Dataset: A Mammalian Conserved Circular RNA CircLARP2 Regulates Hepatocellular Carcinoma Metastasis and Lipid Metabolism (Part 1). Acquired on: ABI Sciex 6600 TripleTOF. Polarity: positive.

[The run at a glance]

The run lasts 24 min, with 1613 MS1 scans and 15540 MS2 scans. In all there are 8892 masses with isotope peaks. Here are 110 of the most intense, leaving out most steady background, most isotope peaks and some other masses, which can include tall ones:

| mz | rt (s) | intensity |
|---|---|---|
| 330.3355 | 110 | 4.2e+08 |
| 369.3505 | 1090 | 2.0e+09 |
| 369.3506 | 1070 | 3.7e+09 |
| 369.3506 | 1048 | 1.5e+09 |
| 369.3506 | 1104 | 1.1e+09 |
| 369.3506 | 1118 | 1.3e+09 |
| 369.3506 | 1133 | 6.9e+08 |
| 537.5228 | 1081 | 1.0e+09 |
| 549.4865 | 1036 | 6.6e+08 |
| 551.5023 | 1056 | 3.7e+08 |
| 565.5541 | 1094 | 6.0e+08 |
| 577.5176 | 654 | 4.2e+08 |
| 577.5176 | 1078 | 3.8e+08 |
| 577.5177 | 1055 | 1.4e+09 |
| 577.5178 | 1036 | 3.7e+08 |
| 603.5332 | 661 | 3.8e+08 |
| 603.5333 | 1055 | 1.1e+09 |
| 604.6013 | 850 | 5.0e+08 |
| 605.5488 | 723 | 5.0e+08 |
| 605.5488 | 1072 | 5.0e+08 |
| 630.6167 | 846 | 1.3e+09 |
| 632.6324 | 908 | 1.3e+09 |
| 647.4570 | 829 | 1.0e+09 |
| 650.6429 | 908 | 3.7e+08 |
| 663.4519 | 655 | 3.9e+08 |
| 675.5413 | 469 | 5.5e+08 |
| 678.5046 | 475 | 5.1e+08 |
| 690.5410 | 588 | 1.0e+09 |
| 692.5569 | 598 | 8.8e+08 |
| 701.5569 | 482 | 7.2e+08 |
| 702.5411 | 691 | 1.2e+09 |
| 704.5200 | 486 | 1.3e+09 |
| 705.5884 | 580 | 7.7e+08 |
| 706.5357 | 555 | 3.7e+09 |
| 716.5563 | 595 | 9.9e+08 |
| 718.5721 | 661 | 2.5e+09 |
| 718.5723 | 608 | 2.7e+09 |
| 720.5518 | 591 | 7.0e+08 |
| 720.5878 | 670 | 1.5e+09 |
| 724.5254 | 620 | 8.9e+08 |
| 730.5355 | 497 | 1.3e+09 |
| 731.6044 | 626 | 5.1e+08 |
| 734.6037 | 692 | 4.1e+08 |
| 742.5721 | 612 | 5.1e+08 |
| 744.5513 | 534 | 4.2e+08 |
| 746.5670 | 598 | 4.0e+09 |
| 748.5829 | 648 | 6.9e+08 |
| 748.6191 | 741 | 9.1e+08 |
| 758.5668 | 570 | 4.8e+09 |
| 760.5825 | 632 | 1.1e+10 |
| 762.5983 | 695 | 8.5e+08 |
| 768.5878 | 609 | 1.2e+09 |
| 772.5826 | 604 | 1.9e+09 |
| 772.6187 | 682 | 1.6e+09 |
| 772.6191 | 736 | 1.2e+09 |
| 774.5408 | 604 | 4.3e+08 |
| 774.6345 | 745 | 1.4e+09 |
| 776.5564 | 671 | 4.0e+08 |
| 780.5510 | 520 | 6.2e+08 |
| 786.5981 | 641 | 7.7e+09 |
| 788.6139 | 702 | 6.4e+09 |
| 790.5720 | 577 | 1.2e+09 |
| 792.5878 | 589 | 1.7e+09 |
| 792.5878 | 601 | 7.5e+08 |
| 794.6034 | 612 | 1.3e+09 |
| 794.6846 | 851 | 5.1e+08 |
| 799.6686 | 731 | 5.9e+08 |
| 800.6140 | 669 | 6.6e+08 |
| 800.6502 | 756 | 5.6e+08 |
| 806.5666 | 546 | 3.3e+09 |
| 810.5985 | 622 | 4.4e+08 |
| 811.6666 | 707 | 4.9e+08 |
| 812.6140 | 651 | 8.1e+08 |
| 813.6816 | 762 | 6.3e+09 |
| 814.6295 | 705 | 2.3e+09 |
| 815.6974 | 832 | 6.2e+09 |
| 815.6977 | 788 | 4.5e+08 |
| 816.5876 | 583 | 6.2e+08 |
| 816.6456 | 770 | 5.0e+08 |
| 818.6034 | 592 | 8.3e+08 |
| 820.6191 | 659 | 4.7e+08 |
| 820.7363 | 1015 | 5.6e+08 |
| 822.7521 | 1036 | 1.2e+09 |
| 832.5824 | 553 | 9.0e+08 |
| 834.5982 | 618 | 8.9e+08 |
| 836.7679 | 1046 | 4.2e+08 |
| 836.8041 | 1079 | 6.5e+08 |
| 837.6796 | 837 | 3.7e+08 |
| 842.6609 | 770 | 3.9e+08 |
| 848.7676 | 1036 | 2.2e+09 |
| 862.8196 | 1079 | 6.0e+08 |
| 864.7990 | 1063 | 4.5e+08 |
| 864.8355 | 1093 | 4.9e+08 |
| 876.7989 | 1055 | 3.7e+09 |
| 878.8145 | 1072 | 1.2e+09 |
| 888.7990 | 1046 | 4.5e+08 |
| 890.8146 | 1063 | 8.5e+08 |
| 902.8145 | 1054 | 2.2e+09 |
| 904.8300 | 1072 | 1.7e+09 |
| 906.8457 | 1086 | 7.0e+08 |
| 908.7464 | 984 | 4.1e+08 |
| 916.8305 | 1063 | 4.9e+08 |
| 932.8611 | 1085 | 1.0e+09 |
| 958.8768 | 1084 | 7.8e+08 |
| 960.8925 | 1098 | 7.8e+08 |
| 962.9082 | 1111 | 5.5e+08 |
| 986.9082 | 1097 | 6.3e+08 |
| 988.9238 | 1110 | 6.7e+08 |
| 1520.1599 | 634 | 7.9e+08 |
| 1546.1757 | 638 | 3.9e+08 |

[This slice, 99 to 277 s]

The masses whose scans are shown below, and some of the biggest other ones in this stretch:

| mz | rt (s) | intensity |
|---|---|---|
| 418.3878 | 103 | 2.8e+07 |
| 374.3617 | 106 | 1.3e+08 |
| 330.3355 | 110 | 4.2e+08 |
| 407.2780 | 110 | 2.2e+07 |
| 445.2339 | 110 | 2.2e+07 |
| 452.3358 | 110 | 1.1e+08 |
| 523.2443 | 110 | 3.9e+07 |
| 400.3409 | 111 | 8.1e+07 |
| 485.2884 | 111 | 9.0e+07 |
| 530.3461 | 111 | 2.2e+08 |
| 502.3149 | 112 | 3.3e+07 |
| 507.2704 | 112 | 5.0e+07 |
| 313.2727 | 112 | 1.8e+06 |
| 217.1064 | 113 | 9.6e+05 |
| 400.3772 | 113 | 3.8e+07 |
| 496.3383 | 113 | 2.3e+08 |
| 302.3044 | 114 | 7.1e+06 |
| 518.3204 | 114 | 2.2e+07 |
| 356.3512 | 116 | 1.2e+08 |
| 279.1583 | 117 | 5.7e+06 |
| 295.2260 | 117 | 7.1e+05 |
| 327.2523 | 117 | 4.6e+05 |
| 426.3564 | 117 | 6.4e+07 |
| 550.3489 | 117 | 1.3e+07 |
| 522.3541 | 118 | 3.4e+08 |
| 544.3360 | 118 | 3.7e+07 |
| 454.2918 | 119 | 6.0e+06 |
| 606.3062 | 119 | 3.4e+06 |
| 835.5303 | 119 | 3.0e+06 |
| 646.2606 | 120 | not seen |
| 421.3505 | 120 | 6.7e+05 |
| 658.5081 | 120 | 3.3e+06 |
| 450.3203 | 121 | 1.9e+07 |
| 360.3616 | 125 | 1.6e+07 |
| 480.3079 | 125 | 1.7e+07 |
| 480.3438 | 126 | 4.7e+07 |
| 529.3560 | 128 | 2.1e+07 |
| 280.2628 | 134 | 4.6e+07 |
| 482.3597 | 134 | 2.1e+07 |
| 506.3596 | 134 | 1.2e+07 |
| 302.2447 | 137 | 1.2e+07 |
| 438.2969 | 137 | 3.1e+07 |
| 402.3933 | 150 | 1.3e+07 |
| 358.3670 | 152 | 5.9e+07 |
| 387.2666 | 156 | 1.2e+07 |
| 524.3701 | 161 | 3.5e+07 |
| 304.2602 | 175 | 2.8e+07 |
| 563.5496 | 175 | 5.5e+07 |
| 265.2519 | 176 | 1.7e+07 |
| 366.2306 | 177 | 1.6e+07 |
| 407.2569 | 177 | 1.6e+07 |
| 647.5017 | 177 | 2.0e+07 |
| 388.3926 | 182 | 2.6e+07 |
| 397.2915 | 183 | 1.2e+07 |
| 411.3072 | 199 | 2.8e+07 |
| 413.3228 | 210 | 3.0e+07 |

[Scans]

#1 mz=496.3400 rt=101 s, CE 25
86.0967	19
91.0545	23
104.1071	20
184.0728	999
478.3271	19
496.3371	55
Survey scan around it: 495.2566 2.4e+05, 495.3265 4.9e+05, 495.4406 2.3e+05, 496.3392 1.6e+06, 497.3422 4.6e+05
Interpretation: LPC 16:0, C24H50NO7P, [M+H]+; lysophosphatidylcholine by its class-specific fragments.
Peak formulas, by exact mass:
m/z 184.0728 C5H15NO4P+
m/z 496.3371 precursor

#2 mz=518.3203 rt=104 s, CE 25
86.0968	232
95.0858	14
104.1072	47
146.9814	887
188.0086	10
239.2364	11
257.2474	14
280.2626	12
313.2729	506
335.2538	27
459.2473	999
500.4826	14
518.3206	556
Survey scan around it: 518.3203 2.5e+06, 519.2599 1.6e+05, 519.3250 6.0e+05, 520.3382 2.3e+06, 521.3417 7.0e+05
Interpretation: Elutes with scan 1, and the two masses fit one molecule, C24H50NO7P, as [M+H]+ there and [M+Na]+ here. A weak lead: LPC 16:0, C24H50NO7P, [M+Na]+. (p = 0.64).
Peak formulas, by exact mass:
m/z 86.0968 C5H12N+
m/z 104.1072 C5H14NO+
m/z 146.9814 C2H5NaO4P+
m/z 313.2729 C19H37O3+
m/z 459.2473 C21H41NaO7P+ (loss of C3H9N)
m/z 518.3206 precursor

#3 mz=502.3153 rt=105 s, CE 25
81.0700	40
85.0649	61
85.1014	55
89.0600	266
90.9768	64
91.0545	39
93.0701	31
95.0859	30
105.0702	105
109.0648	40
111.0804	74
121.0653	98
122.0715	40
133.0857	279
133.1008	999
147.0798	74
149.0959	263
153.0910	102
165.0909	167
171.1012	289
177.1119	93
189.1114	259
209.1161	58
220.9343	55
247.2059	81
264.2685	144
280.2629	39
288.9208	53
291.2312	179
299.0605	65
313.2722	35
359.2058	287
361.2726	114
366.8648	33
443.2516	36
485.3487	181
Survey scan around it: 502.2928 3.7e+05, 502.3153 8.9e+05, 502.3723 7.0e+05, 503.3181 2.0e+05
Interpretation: [M+NH4]+ of C29H40O6; a weak lead is CCCc1ccc(C2OC(C(O)CO)C3OC(c4ccc(CCC)cc4)OC(CCC)C3O2)cc1 or something close to it. (p = 0.57) The spectrum may be mixed.
Peak formulas, by exact mass:
m/z 85.0649 C5H9O+
m/z 85.1014 C6H13+
m/z 105.0702 C8H9+
m/z 109.0648 C7H9O+
m/z 111.0804 C7H11O+
m/z 121.0653 C8H9O+
m/z 133.1008 C10H13+
m/z 147.0798 C10H11O+
m/z 149.0959 C10H13O+
m/z 153.0910 C9H13O2+
m/z 165.0909 C10H13O2+
m/z 171.1012 C9H15O3+
m/z 189.1114 C9H17O4+
m/z 247.2059 C17H27O+
m/z 264.2685 C18H34N+
m/z 291.2312 C19H31O2+
m/z 361.2726 C23H37O3+
Structure candidates for C29H40O6 [M+NH4]+, most likely first:
CCCc1ccc(C2OC(C(O)CO)C3OC(c4ccc(CCC)cc4)OC(CCC)C3O2)cc1, p=23%
something else, p=77%

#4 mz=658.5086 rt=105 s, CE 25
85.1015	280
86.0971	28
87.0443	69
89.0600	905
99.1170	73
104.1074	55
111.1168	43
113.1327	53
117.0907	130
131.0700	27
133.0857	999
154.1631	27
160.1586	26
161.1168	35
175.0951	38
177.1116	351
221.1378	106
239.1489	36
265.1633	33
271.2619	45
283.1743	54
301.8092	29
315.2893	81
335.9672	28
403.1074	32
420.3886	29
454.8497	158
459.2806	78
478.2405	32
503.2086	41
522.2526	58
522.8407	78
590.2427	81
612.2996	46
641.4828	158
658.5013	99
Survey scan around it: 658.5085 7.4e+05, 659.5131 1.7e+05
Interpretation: [M+NH4]+ of C33H68O11; a weak lead is C13-Alcohol-10-ethoxylate, CCCCCCCCCCCCCOCCOCCOCCOCCOCCOCCOCCOCCOCCOCCO or something close to it. (p = 0.52). Likely class: Organooxygen compounds.
Peak formulas, by exact mass:
m/z 85.1015 C6H13+
m/z 87.0443 C4H7O2+
m/z 89.0600 C4H9O2+
m/z 99.1170 C7H15+
m/z 111.1168 C8H15+
m/z 113.1327 C8H17+
m/z 117.0907 C6H13O2+
m/z 133.0857 C6H13O3+
m/z 177.1116 C8H17O4+
m/z 221.1378 C10H21O5+
m/z 283.1743 C12H27O7+
m/z 315.2893 C19H39O3+
m/z 459.2806 C20H43O11+
m/z 641.4828 C33H69O11+ (loss of NH3)
Structure candidates for C33H68O11 [M+NH4]+, most likely first:
C13-Alcohol-10-ethoxylate, CCCCCCCCCCCCCOCCOCCOCCOCCOCCOCCOCCOCCOCCOCCO, p=41%
CC(C)CCCCCCCCCCOCCOCCOCCOCCOCCOCCOCCOCCOCCOCCO, p=5%
something else, p=54%

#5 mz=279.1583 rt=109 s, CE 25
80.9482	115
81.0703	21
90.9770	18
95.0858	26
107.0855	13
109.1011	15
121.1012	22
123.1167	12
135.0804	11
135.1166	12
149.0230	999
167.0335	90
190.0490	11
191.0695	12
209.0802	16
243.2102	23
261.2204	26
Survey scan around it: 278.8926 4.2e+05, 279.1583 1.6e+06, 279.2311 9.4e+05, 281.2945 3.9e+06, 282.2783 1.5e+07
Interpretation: [M+H]+ of C16H22O4; a weak lead is MEHP, CCCCC(CC)COC(=O)c1ccccc1C(=O)O or something close to it. (p = 0.64). Likely class: Benzene and substituted derivatives.
Peak formulas, by exact mass:
m/z 149.0230 C8H5O3+
m/z 167.0335 C8H7O4+
Structure candidates for C16H22O4 [M+H]+, most likely first:
MEHP, CCCCC(CC)COC(=O)c1ccccc1C(=O)O, p=45%
Octyl hydrogen phthalate, CCCCCCCCOC(=O)c1ccccc1C(=O)O, p=4%
something else, p=51%

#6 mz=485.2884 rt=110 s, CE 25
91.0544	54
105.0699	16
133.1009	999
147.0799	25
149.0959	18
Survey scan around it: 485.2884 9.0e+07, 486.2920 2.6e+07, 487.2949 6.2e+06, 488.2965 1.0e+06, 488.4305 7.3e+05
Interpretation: Elutes with scan 3, and the two masses fit one molecule, C29H40O6, as [M+NH4]+ there and [M+H]+ here. C29H40O6, [M+H]+: c1cc(CCC)ccc1C1OC(CCC)C2OC(c3ccc(CCC)cc3)OC(C(O)CO)C2O1 or an isomer (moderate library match). (Benzenoids / Benzene and substituted derivatives).
Peak formulas, by exact mass:
m/z 91.0544 C7H7+
m/z 105.0699 C8H9+
m/z 133.1009 C10H13+
m/z 147.0799 C10H11O+
m/z 149.0959 C10H13O+

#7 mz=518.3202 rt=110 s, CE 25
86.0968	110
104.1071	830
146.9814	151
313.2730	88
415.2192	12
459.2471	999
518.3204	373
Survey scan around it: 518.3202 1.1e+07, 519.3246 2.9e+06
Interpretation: Comes out with scan 1, and together they fit one molecule, C24H50NO7P, as [M+H]+ there and [M+Na]+ here. [M+Na]+ of LPC 16:0, C24H50NO7P; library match, given at the level the spectrum supports. The spectrum gives chain length, not branching or attachment site. Belongs to lysophosphatidylcholine.
Peak formulas, by exact mass:
m/z 86.0968 C5H12N+
m/z 104.1071 C5H14NO+
m/z 146.9814 C2H5NaO4P+
m/z 313.2730 C19H37O3+
m/z 459.2471 C21H41NaO7P+ (loss of C3H9N)
m/z 518.3204 precursor

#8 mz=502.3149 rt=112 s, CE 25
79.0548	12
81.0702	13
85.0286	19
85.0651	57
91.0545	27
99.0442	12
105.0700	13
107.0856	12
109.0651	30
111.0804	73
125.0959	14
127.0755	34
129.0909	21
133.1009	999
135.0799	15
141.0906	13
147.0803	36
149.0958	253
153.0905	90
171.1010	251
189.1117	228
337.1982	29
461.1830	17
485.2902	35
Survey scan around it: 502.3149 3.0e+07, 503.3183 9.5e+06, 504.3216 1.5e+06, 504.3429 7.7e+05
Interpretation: Level 3: C29H40O6 | [M+NH4]+ | CCCc1ccc(C2OC(C(O)CO)C3OC(c4ccc(CCC)cc4)OC(CCC)C3O2)cc1 or isomer. Compound class: Benzenoids / Benzene and substituted derivatives.
Peak formulas, by exact mass:
m/z 79.0548 C6H7+
m/z 85.0651 C5H9O+
m/z 91.0545 C7H7+
m/z 105.0700 C8H9+
m/z 109.0651 C7H9O+
m/z 133.1009 C10H13+
m/z 147.0803 C10H11O+
m/z 149.0958 C10H13O+
m/z 153.0905 C9H13O2+
m/z 171.1010 C9H15O3+
m/z 189.1117 C9H17O4+
m/z 485.2902 C29H41O6+ (loss of NH3)

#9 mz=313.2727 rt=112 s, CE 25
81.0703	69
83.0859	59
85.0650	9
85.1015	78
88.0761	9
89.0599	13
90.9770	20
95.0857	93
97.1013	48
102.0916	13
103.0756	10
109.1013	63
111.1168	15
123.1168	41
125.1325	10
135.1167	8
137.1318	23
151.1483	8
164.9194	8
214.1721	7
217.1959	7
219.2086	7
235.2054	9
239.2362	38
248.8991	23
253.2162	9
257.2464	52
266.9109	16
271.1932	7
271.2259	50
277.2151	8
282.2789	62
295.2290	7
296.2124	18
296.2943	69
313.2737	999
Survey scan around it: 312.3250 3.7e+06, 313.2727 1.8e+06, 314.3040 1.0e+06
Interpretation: Probably MG 16:0, C19H38O4, as [M+H-H2O]+. (p = 0.78).
Peak formulas, by exact mass:
m/z 81.0703 C6H9+
m/z 83.0859 C6H11+
m/z 85.0650 C5H9O+
m/z 85.1015 C6H13+
m/z 95.0857 C7H11+
m/z 97.1013 C7H13+
m/z 103.0756 C5H11O2+
m/z 109.1013 C8H13+
m/z 111.1168 C8H15+
m/z 123.1168 C9H15+
m/z 125.1325 C9H17+
m/z 135.1167 C10H15+
m/z 137.1318 C10H17+
m/z 151.1483 C11H19+
m/z 217.1959 C16H25+
m/z 235.2054 C16H27O+
m/z 239.2362 C16H31O+ (loss of C3H6O2)
m/z 253.2162 C16H29O2+ (loss of C3H8O)
m/z 313.2737 precursor

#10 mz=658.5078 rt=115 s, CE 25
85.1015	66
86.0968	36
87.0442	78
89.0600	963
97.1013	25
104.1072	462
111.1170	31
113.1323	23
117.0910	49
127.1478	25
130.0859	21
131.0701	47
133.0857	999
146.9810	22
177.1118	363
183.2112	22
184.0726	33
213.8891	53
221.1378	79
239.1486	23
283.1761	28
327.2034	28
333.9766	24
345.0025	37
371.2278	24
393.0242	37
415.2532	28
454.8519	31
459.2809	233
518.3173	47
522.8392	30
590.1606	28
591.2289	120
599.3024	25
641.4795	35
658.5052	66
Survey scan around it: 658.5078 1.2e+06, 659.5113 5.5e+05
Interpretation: Best ion formula, uncertain: C33H72NO11+. (p = 0.53).
Peak formulas, by exact mass:
m/z 85.1015 C6H13+
m/z 87.0442 C4H7O2+
m/z 89.0600 C4H9O2+
m/z 117.0910 C6H13O2+
m/z 131.0701 C6H11O3+
m/z 133.0857 C6H13O3+
m/z 177.1118 C8H17O4+
m/z 221.1378 C10H21O5+
m/z 459.2809 C20H43O11+
m/z 658.5052 precursor

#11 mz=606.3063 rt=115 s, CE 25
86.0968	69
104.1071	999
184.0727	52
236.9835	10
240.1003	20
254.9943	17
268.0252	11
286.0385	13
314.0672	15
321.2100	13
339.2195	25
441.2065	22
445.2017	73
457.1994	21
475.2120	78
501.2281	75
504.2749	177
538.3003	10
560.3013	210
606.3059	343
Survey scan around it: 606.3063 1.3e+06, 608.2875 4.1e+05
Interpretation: Precursor loses CH2O2 to 560.3013. Fragments with one fitting formula: 104.1071 C5H14NO+, 86.0968 C5H12N+. Possible markers: 104.1071 (choline).

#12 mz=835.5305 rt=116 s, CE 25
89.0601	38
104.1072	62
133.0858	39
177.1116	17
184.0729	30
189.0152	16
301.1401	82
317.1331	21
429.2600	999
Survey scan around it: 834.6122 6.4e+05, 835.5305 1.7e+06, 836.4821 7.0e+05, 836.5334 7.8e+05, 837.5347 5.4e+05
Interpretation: Best ion formula, uncertain: C48H76NaO10+. (p = 0.81).
Peak formulas, by exact mass:
m/z 429.2600 C24H38NaO5+

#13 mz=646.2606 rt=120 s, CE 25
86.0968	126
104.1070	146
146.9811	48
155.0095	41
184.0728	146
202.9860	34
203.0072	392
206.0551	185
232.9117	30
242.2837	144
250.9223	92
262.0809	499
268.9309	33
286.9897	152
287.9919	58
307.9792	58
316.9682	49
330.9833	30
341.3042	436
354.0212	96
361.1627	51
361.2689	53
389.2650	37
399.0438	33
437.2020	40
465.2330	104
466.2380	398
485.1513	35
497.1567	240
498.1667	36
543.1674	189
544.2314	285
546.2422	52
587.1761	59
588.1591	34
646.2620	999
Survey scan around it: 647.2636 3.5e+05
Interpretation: Fragments with one fitting formula: 104.1070 C5H14NO+, 86.0968 C5H12N+. Possible markers: 104.1070 (choline).

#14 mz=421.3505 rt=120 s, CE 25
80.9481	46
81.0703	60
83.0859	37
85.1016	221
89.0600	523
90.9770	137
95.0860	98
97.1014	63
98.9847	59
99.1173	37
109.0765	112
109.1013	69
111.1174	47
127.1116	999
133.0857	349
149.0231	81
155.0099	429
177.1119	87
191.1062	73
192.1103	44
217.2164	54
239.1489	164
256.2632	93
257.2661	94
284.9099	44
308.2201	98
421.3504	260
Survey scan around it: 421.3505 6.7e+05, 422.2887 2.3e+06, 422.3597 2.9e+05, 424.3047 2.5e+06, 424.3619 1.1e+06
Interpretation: Fragments with one fitting formula: 133.0857 C6H13O3+, 127.1116 C8H15O+, 109.1013 C8H13+, 109.0765 C6H9N2+, 97.1014 C7H13+, 95.0860 C7H11+, 89.0600 C4H9O2+, 85.1016 C6H13+, 81.0703 C6H9+. Possible markers: 133.0857 (polyethylene glycol unit), 89.0600 (polyethylene glycol unit).

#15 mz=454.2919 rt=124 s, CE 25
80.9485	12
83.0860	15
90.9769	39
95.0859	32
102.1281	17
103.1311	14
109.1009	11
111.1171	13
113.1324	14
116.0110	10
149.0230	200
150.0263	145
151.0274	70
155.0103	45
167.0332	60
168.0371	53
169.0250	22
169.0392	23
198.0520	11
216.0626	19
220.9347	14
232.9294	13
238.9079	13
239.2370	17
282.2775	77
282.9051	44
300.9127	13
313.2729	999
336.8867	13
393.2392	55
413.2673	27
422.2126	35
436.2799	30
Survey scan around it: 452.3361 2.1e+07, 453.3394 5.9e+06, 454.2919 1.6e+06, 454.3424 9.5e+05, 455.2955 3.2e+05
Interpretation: [M+H]+ of LPE 16:0, C21H44NO7P (rule-based lipid annotation).
Peak formulas, by exact mass:
m/z 149.0230 C8H5O3+
m/z 155.0103 C3H8O5P+
m/z 167.0332 C8H7O4+
m/z 313.2729 C19H37O3+
m/z 393.2392 C19H38O6P+ (loss of C2H7NO)

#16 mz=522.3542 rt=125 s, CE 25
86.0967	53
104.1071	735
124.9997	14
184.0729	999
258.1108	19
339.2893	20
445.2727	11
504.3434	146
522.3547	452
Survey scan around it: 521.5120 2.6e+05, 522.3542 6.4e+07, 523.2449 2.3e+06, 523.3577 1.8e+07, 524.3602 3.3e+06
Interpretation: LPC 18:1, C26H52NO7P, [M+H]+; lysophosphatidylcholine by its class-specific fragments.
Peak formulas, by exact mass:
m/z 86.0967 C5H12N+
m/z 104.1071 C5H14NO+
m/z 184.0729 C5H15NO4P+
m/z 504.3434 C26H51NO6P+ (loss of H2O)
m/z 522.3547 precursor

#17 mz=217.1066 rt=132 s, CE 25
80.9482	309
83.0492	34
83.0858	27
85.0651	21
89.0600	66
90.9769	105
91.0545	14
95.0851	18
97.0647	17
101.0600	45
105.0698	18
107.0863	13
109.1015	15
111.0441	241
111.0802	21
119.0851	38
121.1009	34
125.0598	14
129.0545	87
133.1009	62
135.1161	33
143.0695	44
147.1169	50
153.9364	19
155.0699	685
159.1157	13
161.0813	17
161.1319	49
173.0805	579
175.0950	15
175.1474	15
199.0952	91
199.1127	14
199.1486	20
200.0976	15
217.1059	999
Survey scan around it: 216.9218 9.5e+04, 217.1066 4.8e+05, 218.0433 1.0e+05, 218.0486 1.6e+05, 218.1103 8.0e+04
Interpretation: Likely formula C10H16O5 ([M+H]+, ion C10H17O5+). (p = 0.79).
Peak formulas, by exact mass:
m/z 83.0492 C5H7O+
m/z 89.0600 C4H9O2+
m/z 101.0600 C5H9O2+
m/z 111.0441 C6H7O2+
m/z 119.0851 C9H11+
m/z 121.1009 C9H13+ (loss of CH4O5)
m/z 129.0545 C6H9O3+ (loss of C4H8O2)
m/z 143.0695 C7H11O3+ (loss of C3H6O2)
m/z 155.0699 C8H11O3+ (loss of C2H6O2)
m/z 173.0805 C8H13O4+ (loss of C2H4O)
m/z 217.1059 precursor
Structure candidates, most likely first:
Lactone G (AA-DEG), O=C1CCCCC(=O)OCCOCCO1 as [M+H]+, p=29%
bis(2-hydroxyethyl) hexanedioate, O=C(CCCCC(=O)OCCO)OCCO as [M+H-H2O]+, p=5%
something else, p=66%

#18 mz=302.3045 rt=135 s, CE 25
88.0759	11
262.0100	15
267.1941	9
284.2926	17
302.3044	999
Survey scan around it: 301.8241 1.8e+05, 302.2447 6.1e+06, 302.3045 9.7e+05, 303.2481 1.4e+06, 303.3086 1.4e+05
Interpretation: Ion formula C18H40NO2+; adduct and structure open. The spectrum may be mixed.

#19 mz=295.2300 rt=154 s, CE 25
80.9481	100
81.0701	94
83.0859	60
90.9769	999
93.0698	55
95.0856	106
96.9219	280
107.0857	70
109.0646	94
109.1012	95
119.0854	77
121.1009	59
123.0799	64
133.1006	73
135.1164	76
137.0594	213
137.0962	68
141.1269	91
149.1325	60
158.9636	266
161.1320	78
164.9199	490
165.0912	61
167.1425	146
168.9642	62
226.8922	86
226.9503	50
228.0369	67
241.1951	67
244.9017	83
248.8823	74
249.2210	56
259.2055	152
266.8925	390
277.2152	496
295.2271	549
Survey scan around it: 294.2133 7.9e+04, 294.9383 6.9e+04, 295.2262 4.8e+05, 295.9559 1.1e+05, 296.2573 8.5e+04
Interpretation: Fragments with one fitting formula: 95.0856 C7H11+, 93.0698 C7H9+, 83.0859 C6H11+, 81.0701 C6H9+.

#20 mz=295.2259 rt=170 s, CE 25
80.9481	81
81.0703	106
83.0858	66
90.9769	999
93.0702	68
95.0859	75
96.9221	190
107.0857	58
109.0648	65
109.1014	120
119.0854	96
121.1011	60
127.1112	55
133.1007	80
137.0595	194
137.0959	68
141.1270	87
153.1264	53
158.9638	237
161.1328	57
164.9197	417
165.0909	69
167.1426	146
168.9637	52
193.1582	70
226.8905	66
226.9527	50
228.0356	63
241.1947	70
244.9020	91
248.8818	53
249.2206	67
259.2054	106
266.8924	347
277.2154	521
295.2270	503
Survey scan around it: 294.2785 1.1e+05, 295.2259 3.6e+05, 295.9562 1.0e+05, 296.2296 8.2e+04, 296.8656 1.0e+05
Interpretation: Likely formula C18H30O3 ([M+H]+, ion C18H31O3+). Much of the strong signal is not assigned to this ion.

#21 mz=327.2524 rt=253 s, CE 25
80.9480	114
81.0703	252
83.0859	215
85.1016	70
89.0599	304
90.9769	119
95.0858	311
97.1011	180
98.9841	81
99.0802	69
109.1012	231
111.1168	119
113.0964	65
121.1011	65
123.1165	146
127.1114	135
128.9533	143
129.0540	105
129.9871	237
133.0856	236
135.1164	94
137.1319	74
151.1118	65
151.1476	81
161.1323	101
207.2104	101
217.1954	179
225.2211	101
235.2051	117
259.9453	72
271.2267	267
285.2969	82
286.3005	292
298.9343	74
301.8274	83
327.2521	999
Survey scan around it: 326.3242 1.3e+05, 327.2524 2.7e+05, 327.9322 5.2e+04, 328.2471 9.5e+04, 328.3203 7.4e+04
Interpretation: A weak lead: MG 16:2, C19H34O4, [M+H]+. (p = 0.63).
Peak formulas, by exact mass:
m/z 81.0703 C6H9+
m/z 83.0859 C6H11+
m/z 85.1016 C6H13+
m/z 95.0858 C7H11+
m/z 97.1011 C7H13+
m/z 99.0802 C6H11O+
m/z 109.1012 C8H13+
m/z 111.1168 C8H15+
m/z 113.0964 C7H13O+
m/z 121.1011 C9H13+
m/z 123.1165 C9H15+
m/z 127.1114 C8H15O+
m/z 129.0540 C6H9O3+
m/z 135.1164 C10H15+
m/z 137.1319 C10H17+
m/z 151.1118 C10H15O+
m/z 151.1476 C11H19+
m/z 161.1323 C12H17+
m/z 207.2104 C15H27+
m/z 217.1954 C16H25+
m/z 225.2211 C15H29O+
m/z 235.2051 C16H27O+ (loss of C3H8O3)
m/z 271.2267 C16H31O3+ (loss of C3H4O)
m/z 327.2521 precursor

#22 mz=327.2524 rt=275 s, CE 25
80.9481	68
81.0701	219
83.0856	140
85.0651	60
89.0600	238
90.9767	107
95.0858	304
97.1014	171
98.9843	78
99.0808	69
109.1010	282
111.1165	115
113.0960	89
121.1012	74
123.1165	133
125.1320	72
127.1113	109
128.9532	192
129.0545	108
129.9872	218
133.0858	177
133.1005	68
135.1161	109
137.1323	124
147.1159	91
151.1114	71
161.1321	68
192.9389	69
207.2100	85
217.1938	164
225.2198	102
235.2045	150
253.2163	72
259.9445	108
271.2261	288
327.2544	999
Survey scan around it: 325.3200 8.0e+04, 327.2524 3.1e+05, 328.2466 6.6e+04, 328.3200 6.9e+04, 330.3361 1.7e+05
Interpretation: Ion formula C19H35O4+; adduct and structure open. (p = 0.97).
Peak formulas, by exact mass:
m/z 81.0701 C6H9+
m/z 83.0856 C6H11+
m/z 85.0651 C5H9O+
m/z 95.0858 C7H11+
m/z 97.1014 C7H13+
m/z 99.0808 C6H11O+
m/z 109.1010 C8H13+
m/z 111.1165 C8H15+
m/z 113.0960 C7H13O+
m/z 121.1012 C9H13+
m/z 123.1165 C9H15+
m/z 125.1320 C9H17+
m/z 127.1113 C8H15O+
m/z 129.0545 C6H9O3+
m/z 133.1005 C10H13+
m/z 135.1161 C10H15+
m/z 137.1323 C10H17+
m/z 147.1159 C11H15+
m/z 151.1114 C10H15O+
m/z 161.1321 C12H17+
m/z 207.2100 C15H27+
m/z 253.2163 C16H29O2+ (loss of C3H6O2)
m/z 271.2261 C16H31O3+ (loss of C3H4O)
m/z 327.2544 precursor

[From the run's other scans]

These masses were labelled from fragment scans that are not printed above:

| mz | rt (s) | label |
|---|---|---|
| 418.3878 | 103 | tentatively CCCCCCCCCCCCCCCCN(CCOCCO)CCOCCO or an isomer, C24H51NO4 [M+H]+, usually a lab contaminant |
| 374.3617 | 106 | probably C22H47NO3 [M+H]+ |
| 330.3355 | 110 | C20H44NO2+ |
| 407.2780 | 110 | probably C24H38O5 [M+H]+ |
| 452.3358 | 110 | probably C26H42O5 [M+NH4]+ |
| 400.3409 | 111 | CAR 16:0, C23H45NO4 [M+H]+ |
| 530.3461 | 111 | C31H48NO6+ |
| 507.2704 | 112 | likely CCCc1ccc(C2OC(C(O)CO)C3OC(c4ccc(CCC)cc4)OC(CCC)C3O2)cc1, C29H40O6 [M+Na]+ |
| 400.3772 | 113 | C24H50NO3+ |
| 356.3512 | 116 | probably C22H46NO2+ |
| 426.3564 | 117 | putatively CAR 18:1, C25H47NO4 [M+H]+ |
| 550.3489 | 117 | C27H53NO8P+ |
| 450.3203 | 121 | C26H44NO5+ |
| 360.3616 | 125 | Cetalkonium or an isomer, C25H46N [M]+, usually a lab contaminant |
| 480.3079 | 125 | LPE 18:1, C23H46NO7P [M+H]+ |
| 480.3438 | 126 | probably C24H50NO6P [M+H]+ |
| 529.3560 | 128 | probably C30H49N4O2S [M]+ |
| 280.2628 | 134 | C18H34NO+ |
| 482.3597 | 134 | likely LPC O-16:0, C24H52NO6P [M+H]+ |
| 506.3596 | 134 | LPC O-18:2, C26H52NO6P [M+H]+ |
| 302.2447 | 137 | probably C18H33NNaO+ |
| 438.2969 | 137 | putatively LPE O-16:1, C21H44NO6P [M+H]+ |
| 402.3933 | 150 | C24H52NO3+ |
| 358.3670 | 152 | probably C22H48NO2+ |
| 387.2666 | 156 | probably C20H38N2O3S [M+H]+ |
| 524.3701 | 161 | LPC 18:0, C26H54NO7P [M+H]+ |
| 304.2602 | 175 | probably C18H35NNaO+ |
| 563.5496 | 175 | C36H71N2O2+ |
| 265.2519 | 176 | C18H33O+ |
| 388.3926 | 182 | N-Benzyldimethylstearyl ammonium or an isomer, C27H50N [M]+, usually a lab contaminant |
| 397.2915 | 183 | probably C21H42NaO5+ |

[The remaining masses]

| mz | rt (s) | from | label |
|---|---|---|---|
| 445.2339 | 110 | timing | probably [M+K]+ of the molecule that gives 407.2780 (C24H38O5) |
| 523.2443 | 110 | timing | probably [M+K]+ of the molecule that gives 507.2704 (C29H40O6) |
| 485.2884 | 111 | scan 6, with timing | probably [M+H]+ of the molecule that gives 507.2704 (C29H40O6) |
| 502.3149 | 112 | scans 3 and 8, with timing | probably [M+NH4]+ of the molecule that gives 507.2704 (C29H40O6) |
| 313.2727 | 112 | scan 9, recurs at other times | likely MG 16:0, C19H38O4 [M+H-H2O]+ (perhaps background, or a peak's tail) |
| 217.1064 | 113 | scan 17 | probably C10H16O5 [M+H]+ |
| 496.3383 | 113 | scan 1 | LPC 16:0, C24H50NO7P [M+H]+ |
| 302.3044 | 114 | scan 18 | probably C18H40NO2+ (the spectrum may be mixed) |
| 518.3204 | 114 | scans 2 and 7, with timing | probably [M+Na]+ of the molecule that gives 496.3383 (LPC 16:0) |
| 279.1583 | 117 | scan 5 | tentatively MEHP or an isomer, C16H22O4 [M+H]+, usually a lab contaminant |
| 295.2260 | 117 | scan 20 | probably C18H30O3 [M+H]+ (the spectrum may be mixed) |
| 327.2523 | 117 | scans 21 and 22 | tentatively MG 16:2, C19H34O4 [M+H]+ |
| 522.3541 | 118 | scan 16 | LPC 18:1, C26H52NO7P [M+H]+ |
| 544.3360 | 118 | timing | probably [M+Na]+ of the molecule that gives 522.3541 (LPC 18:1) |
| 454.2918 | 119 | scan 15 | LPE 16:0, C21H44NO7P [M+H]+ |
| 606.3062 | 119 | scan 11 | unknown |
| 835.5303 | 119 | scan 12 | tentatively C48H76NaO10+ |
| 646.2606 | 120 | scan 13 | unknown |
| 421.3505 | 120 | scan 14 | unknown |
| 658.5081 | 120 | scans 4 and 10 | tentatively C13-Alcohol-10-ethoxylate or an isomer, C33H68O11 [M+NH4]+, usually a lab contaminant |
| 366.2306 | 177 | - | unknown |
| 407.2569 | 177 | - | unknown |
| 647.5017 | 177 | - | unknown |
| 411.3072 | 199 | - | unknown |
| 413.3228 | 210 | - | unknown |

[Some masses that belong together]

- At 110 s, 2 masses probably come from one molecule, C24H38O5: 407.2780 [M+H]+ and 445.2339 [M+K]+.
- At 112 s, 4 masses probably come from one molecule, likely CCCc1ccc(C2OC(C(O)CO)C3OC(c4ccc(CCC)cc4)OC(CCC)C3O2)cc1 (C29H40O6): 507.2704 [M+Na]+, 485.2884 [M+H]+, 502.3149 [M+NH4]+ and 523.2443 [M+K]+.
- At 113 s, 2 masses probably come from one molecule, LPC 16:0 (C24H50NO7P): 496.3383 [M+H]+ and 518.3204 [M+Na]+.
- At 118 s, 2 masses probably come from one molecule, LPC 18:1 (C26H52NO7P): 522.3541 [M+H]+ and 544.3360 [M+Na]+.